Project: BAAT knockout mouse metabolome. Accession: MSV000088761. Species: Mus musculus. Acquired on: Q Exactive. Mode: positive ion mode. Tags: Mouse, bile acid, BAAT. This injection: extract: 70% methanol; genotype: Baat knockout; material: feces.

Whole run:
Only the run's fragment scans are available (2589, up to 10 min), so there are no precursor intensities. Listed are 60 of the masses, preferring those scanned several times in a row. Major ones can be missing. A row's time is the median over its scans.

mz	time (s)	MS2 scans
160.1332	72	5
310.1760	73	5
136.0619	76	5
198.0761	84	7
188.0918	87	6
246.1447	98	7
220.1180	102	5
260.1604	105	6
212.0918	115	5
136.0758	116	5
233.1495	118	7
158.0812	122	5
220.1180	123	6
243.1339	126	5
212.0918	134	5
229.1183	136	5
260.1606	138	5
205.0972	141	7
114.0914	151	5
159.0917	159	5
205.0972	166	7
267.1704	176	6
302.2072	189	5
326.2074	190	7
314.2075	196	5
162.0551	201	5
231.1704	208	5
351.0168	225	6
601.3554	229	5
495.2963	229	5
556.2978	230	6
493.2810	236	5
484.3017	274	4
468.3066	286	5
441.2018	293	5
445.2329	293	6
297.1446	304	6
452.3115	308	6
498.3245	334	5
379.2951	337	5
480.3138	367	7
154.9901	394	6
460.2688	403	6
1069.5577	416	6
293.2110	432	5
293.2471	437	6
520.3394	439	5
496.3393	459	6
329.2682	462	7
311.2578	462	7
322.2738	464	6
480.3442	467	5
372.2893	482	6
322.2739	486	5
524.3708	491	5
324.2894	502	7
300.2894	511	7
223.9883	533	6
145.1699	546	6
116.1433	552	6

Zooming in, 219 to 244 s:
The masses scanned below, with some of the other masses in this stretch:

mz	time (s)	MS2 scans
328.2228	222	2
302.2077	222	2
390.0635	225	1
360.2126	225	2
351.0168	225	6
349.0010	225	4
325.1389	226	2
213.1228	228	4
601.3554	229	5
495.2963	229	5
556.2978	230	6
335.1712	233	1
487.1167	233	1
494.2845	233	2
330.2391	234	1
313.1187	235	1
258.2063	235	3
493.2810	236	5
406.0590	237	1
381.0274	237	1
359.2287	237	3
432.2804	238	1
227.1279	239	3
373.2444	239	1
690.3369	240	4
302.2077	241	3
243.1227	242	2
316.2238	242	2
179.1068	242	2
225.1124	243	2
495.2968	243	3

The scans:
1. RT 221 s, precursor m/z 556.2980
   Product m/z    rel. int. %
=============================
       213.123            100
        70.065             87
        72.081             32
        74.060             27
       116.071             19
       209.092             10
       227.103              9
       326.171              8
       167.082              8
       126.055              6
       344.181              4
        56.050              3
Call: Ion C25H42N5O9+, likely [M+H]+ of C25H41N5O9; structure open. Estimated probability 0.99. Likely class: Polypeptides.
Chance of each structure for C25H41N5O9 [M+H]+: CC(=O)NC(C(=O)NC(C(=O)NC(C(=O)N1CCCC1C(=O)N1CCCC1C(=O)O)C(C)C)C(C)O)C(C)O (in silico) 20%; none of these 80%
Annotated peaks: m/z 70.065 C4H8N+; m/z 72.081 C4H10N+; m/z 74.060 C3H8NO+; m/z 116.071 C5H10NO2+; m/z 126.055 C6H8NO2+; m/z 167.082 C8H11N2O2+; m/z 209.092 C10H13N2O3+; m/z 213.123 C10H17N2O3+; m/z 227.103 C10H15N2O4+; m/z 326.171 C15H24N3O5+; m/z 344.181 C15H26N3O6+

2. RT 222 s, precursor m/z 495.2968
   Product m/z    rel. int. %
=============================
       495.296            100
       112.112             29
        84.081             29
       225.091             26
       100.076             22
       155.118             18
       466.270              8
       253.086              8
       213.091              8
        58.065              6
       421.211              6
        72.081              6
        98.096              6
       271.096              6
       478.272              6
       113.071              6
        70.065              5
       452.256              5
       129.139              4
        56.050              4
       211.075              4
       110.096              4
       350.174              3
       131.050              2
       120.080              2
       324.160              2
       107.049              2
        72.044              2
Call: Ion C28H39N4O4+, likely [M+H]+ of C28H38N4O4; structure open. Estimated probability 0.97.
Chance of each structure for C28H38N4O4 [M+H]+: O=C1CC2NCCCNCCCCN(CCCN1)C(=O)CCc1ccc(O)c(c1)Oc1ccc2cc1 (in silico) 17%; O=C1CC2NCCCNCCCCN(CCCN1)C(=O)C(Cc1ccc(O)cc1)c1cc2ccc1O (in silico) 3%; none of these 80%
Annotated peaks: m/z 56.050 C3H6N+; m/z 58.065 C3H8N+; m/z 70.065 C4H8N+; m/z 72.044 C3H6NO+; m/z 72.081 C4H10N+; m/z 84.081 C5H10N+; m/z 98.096 C6H12N+; m/z 100.076 C5H10NO+; m/z 107.049 C7H7O+; m/z 110.096 C7H12N+; m/z 112.112 C7H14N+; m/z 113.071 C5H9N2O+; m/z 120.080 C8H10N+; m/z 129.139 C7H17N2+; m/z 131.050 C9H7O+; m/z 155.118 C8H15N2O+; m/z 211.075 C14H11O2+; m/z 213.091 C14H13O2+; m/z 225.091 C15H13O2+; m/z 253.086 C16H13O3+; m/z 271.096 C16H15O4+; m/z 324.160 C20H22NO3+; m/z 350.174 C22H24NO3+; m/z 421.211 C25H29N2O4+ (loss of C3H10N2); m/z 452.256 C26H34N3O4+ (loss of C2H5N); m/z 466.270 C27H36N3O4+ (loss of CH3N); m/z 495.296 C28H39N4O4+ precursor

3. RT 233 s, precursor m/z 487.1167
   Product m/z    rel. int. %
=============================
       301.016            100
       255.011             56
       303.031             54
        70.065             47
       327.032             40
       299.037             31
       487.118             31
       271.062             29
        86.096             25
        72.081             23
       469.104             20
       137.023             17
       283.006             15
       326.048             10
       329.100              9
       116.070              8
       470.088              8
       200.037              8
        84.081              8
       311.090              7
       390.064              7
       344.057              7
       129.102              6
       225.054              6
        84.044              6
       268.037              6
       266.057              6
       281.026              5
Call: Candidate ion formulas, none certain: C23H23N2O8S+, score 0.77. Top candidate: [M+H]+ of C23H22N2O8S. Assuming C23H23N2O8S+: assigned product ions: 390.064 C18H16NO7S+, 344.057 C17H14NO5S+, 329.100 C22H17OS+, 327.032 C17H11O5S+, 326.048 C17H12NO4S+, 303.031 C15H11O5S+, 301.016 C15H9O5S+, 299.037 C16H11O4S+, 281.026 C16H9O3S+, 200.037 C8H10NO3S+, 137.023 C7H5O3+, 129.102 C6H13N2O+, 116.070 C5H10NO2+, 86.096 C5H12N+, 84.081 C5H10N+, 84.044 C4H6NO+, 72.081 C4H10N+, 70.065 C4H8N+.

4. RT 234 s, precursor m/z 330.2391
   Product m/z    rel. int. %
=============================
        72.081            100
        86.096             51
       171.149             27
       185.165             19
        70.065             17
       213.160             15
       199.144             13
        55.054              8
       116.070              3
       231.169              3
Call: [M+H]+ of C16H31N3O4; a weak lead is Val-Val-Ile, CCC(C)C(NC(=O)C(NC(=O)C(N)C(C)C)C(C)C)C(=O)O or something close to it. Estimated probability 0.53. Likely class: Polypeptides.
Chance of each structure for C16H31N3O4 [M+H]+: Val-Val-Ile, CCC(C)C(NC(=O)C(NC(=O)C(N)C(C)C)C(C)C)C(=O)O 21%; Val-Ile-Val, CCC(C)C(NC(=O)C(N)C(C)C)C(=O)NC(C(=O)O)C(C)C 13%; none of these 66%
Annotated peaks: m/z 55.054 C4H7+; m/z 70.065 C4H8N+; m/z 72.081 C4H10N+; m/z 86.096 C5H12N+; m/z 171.149 C9H19N2O+; m/z 185.165 C10H21N2O+; m/z 199.144 C10H19N2O2+; m/z 213.160 C11H21N2O2+

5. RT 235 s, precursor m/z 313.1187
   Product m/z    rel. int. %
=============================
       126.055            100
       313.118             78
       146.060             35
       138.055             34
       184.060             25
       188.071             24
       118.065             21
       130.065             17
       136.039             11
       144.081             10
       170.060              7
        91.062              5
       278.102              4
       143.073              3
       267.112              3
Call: [M+H]+ of C17H16N2O4; best candidate, uncertain: Calipyridone C, Cc1cc(O)cc(=O)n1C(Cc1c[nH]c2ccccc12)C(=O)O. Estimated probability 0.53.
Chance of each structure for C17H16N2O4 [M+H]+: Calipyridone C, Cc1cc(O)cc(=O)n1C(Cc1c[nH]c2ccccc12)C(=O)O 53%; none of these 47%
Annotated peaks: m/z 118.065 C8H8N+; m/z 126.055 C6H8NO2+; m/z 130.065 C9H8N+; m/z 136.039 C7H6NO2+; m/z 138.055 C7H8NO2+; m/z 144.081 C10H10N+; m/z 146.060 C9H8NO+; m/z 170.060 C11H8NO+; m/z 184.060 C8H10NO4+; m/z 188.071 C11H10NO2+; m/z 313.118 C17H17N2O4+ precursor

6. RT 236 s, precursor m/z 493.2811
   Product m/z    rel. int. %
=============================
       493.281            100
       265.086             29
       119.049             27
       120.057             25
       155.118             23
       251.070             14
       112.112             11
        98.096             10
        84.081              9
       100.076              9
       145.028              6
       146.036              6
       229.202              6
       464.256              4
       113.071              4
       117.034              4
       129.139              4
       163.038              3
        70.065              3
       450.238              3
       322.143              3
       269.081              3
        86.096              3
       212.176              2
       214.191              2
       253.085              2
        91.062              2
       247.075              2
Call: Ion C28H37N4O4+, likely [M+H]+ of C28H36N4O4; structure open. Estimated probability 0.77.
Chance of each structure for C28H36N4O4 [M+H]+: O=C1C2c3cc(ccc3OC2c2ccc(O)cc2)C2CC(O)=NCCCN1CCCCNCCCN2 24%; O=C1CC2NCCCNCCCCN(CCCN1)C(=O)C=Cc1ccc(O)c(c1)Oc1ccc2cc1 20%; O=C1CC2NCCCNCCCCN(CCCN1)C(=O)C1c3c(cccc32)OC1c1ccc(O)cc1 6%; O=C1CC2NCCCCNCCCN(CCCN1)C(=O)C1c3cc2ccc3OC1c1ccc(O)cc1 3%; none of these 47%
Annotated peaks: m/z 70.065 C4H8N+; m/z 84.081 C5H10N+; m/z 86.096 C5H12N+; m/z 98.096 C6H12N+; m/z 100.076 C5H10NO+; m/z 112.112 C7H14N+; m/z 113.071 C5H9N2O+; m/z 117.034 C8H5O+; m/z 119.049 C8H7O+; m/z 120.057 C8H8O+•; m/z 129.139 C7H17N2+; m/z 145.028 C9H5O2+; m/z 146.036 C9H6O2+•; m/z 155.118 C8H15N2O+; m/z 163.038 C9H7O3+; m/z 212.176 C11H22N3O+; m/z 214.191 C11H24N3O+; m/z 229.202 C11H25N4O+; m/z 247.075 C17H11O2+; m/z 251.070 C16H11O3+; m/z 253.085 C16H13O3+; m/z 265.086 C17H13O3+; m/z 269.081 C16H13O4+; m/z 322.143 C20H20NO3+; m/z 450.238 C26H32N3O4+ (loss of C2H5N); m/z 464.256 C27H34N3O4+ (loss of CH3N); m/z 493.281 C28H37N4O4+ precursor

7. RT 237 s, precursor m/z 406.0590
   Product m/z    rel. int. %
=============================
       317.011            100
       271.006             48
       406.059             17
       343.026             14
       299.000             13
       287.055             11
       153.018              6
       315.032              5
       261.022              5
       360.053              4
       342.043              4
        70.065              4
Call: Formula only (level 4): ion C18H16NO8S+; adduct uncertain.
Annotated peaks: m/z 153.018 C7H5O4+; m/z 261.022 C13H9O4S+; m/z 287.055 C15H11O6+; m/z 315.032 C16H11O5S+ (loss of C2H5NO3); m/z 317.011 C15H9O6S+ (loss of C3H7NO2); m/z 343.026 C17H11O6S+ (loss of CH5NO2); m/z 360.053 C17H14NO6S+ (loss of CH2O2); m/z 406.059 C18H16NO8S+ precursor

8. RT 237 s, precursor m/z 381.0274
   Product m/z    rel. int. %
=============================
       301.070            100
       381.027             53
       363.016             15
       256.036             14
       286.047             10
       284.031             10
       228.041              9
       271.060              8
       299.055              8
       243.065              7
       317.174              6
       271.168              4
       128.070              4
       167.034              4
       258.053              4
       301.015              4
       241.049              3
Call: Ion C16H13O9S+, likely [M+H]+ of C16H12O9S; structure open. Estimated probability 0.96.
Chance of each structure for C16H12O9S [M+H]+: COc1cc(O)c2c(=O)c(S(=O)(=O)O)c(-c3ccc(O)c(O)c3)oc2c1 17%; none of these 83%
Annotated peaks: m/z 167.034 C8H7O4+; m/z 243.065 C14H11O4+; m/z 256.036 C14H8O5+•; m/z 271.060 C15H11O5+; m/z 286.047 C15H10O6+•; m/z 299.055 C16H11O6+ (loss of H2O3S); m/z 301.070 C16H13O6+ (loss of SO3); m/z 363.016 C16H11O8S+ (loss of H2O); m/z 381.027 C16H13O9S+ precursor

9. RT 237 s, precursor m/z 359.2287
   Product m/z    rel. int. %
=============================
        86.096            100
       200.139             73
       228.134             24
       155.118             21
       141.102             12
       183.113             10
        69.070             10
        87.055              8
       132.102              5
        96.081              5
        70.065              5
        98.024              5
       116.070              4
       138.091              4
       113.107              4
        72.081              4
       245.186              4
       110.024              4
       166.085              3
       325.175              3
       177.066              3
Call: Ion C16H31N4O5+, likely [M+H]+ of C16H30N4O5; structure open. Estimated probability 1.00. Likely class: Polypeptides.
Chance of each structure for C16H30N4O5 [M+H]+: Asn-Ile-Ile, CCC(C)C(NC(=O)C(NC(=O)C(N)CC(N)=O)C(C)CC)C(=O)O 10%; Asn-Ile-Leu, CCC(C)C(NC(=O)C(N)CC(N)=O)C(=O)NC(CC(C)C)C(=O)O 4%; Asn-Leu-Ile, CCC(C)C(NC(=O)C(CC(C)C)NC(=O)C(N)CC(N)=O)C(=O)O 4%; none of these 82%
Annotated peaks: m/z 69.070 C5H9+; m/z 70.065 C4H8N+; m/z 86.096 C5H12N+; m/z 87.055 C3H7N2O+; m/z 96.081 C6H10N+; m/z 98.024 C4H4NO2+; m/z 116.070 C5H10NO2+; m/z 132.102 C6H14NO2+; m/z 138.091 C8H12NO+; m/z 141.102 C7H13N2O+; m/z 155.118 C8H15N2O+; m/z 183.113 C9H15N2O2+; m/z 200.139 C9H18N3O2+; m/z 228.134 C10H18N3O3+

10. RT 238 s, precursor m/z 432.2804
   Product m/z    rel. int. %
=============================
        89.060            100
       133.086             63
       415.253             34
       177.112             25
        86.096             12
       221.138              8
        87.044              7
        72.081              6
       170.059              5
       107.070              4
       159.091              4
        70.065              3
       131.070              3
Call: [M+NH4]+ of C18H38O10, probably Nonaethylene glycol, OCCOCCOCCOCCOCCOCCOCCOCCOCCO. Estimated probability 0.86. Likely class: Organooxygen compounds.
Chance of each structure for C18H38O10 [M+NH4]+: Nonaethylene glycol, OCCOCCOCCOCCOCCOCCOCCOCCOCCO 86%; none of these 14%
Annotated peaks: m/z 87.044 C4H7O2+; m/z 89.060 C4H9O2+; m/z 133.086 C6H13O3+; m/z 170.059 C11H8NO+; m/z 177.112 C8H17O4+; m/z 221.138 C10H21O5+; m/z 415.253 C18H39O10+ (loss of NH3)

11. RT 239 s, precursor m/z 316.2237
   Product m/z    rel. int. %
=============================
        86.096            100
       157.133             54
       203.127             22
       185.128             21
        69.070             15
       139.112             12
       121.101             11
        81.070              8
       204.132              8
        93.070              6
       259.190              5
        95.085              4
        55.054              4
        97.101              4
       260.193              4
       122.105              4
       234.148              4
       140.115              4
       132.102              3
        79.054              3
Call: Ion C15H30N3O4+, likely [M+H]+ of C15H29N3O4; structure open. Estimated probability 0.83.
Annotated peaks: m/z 55.054 C4H7+; m/z 69.070 C5H9+; m/z 81.070 C6H9+; m/z 86.096 C5H12N+; m/z 93.070 C7H9+; m/z 95.085 C7H11+; m/z 121.101 C9H13+; m/z 139.112 C9H15O+; m/z 157.133 C8H17N2O+; m/z 185.128 C9H17N2O2+; m/z 203.127 C10H19O4+; m/z 259.190 C14H27O4+ (loss of CH3N3)

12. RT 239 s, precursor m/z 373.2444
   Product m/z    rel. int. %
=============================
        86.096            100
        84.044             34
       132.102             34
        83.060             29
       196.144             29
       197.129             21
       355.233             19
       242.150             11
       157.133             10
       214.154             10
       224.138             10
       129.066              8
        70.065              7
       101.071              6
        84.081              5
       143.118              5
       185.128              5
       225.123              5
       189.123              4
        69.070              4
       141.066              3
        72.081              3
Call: Ion C17H33N4O5+, likely [M+H]+ of C17H32N4O5; structure open. Estimated probability 1.00.
Chance of each structure for C17H32N4O5 [M+H]+: Gln-Ile-Leu, CCC(C)C(NC(=O)C(N)CCC(N)=O)C(=O)NC(CC(C)C)C(=O)O 8%; Gln-Leu-Ile, CCC(C)C(NC(=O)C(CC(C)C)NC(=O)C(N)CCC(N)=O)C(=O)O 5%; Gln-Leu-Leu, CC(C)CC(NC(=O)C(CC(C)C)NC(=O)C(N)CCC(N)=O)C(=O)O 5%; none of these 82%
Annotated peaks: m/z 69.070 C5H9+; m/z 70.065 C4H8N+; m/z 83.060 C4H7N2+; m/z 84.044 C4H6NO+; m/z 84.081 C5H10N+; m/z 86.096 C5H12N+; m/z 101.071 C4H9N2O+; m/z 129.066 C5H9N2O2+; m/z 132.102 C6H14NO2+; m/z 143.118 C7H15N2O+; m/z 157.133 C8H17N2O+; m/z 185.128 C9H17N2O2+; m/z 189.123 C8H17N2O3+; m/z 196.144 C10H18N3O+; m/z 197.129 C10H17N2O2+; m/z 224.138 C11H18N3O2+; m/z 225.123 C11H17N2O3+; m/z 242.150 C11H20N3O3+; m/z 355.233 C17H31N4O4+ (loss of H2O)

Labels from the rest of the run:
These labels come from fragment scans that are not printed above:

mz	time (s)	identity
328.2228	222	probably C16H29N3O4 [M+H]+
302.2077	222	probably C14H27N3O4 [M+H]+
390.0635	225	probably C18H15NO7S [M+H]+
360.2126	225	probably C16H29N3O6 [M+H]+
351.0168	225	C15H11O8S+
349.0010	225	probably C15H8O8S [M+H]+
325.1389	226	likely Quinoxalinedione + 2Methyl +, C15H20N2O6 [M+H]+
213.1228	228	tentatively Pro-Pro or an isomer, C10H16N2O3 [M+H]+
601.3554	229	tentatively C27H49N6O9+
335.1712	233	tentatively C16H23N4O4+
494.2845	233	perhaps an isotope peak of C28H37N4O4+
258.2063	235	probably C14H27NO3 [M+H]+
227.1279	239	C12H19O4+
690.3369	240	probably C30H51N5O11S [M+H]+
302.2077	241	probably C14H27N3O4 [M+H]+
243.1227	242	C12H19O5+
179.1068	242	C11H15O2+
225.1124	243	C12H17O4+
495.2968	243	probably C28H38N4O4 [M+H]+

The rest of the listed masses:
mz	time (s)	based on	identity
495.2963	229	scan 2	probably C28H38N4O4 [M+H]+
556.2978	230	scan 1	probably C25H41N5O9 [M+H]+
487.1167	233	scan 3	not assigned
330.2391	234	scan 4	tentatively Val-Val-Ile or an isomer, C16H31N3O4 [M+H]+
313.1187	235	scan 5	tentatively Calipyridone C, C17H16N2O4 [M+H]+
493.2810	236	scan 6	probably C28H36N4O4 [M+H]+
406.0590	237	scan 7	C18H16NO8S+
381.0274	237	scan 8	probably C16H12O9S [M+H]+
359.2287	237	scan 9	probably C16H30N4O5 [M+H]+
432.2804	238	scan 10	likely Nonaethylene glycol, C18H38O10 [M+NH4]+, usually a lab contaminant
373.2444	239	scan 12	probably C17H32N4O5 [M+H]+
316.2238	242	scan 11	probably C15H29N3O4 [M+H]+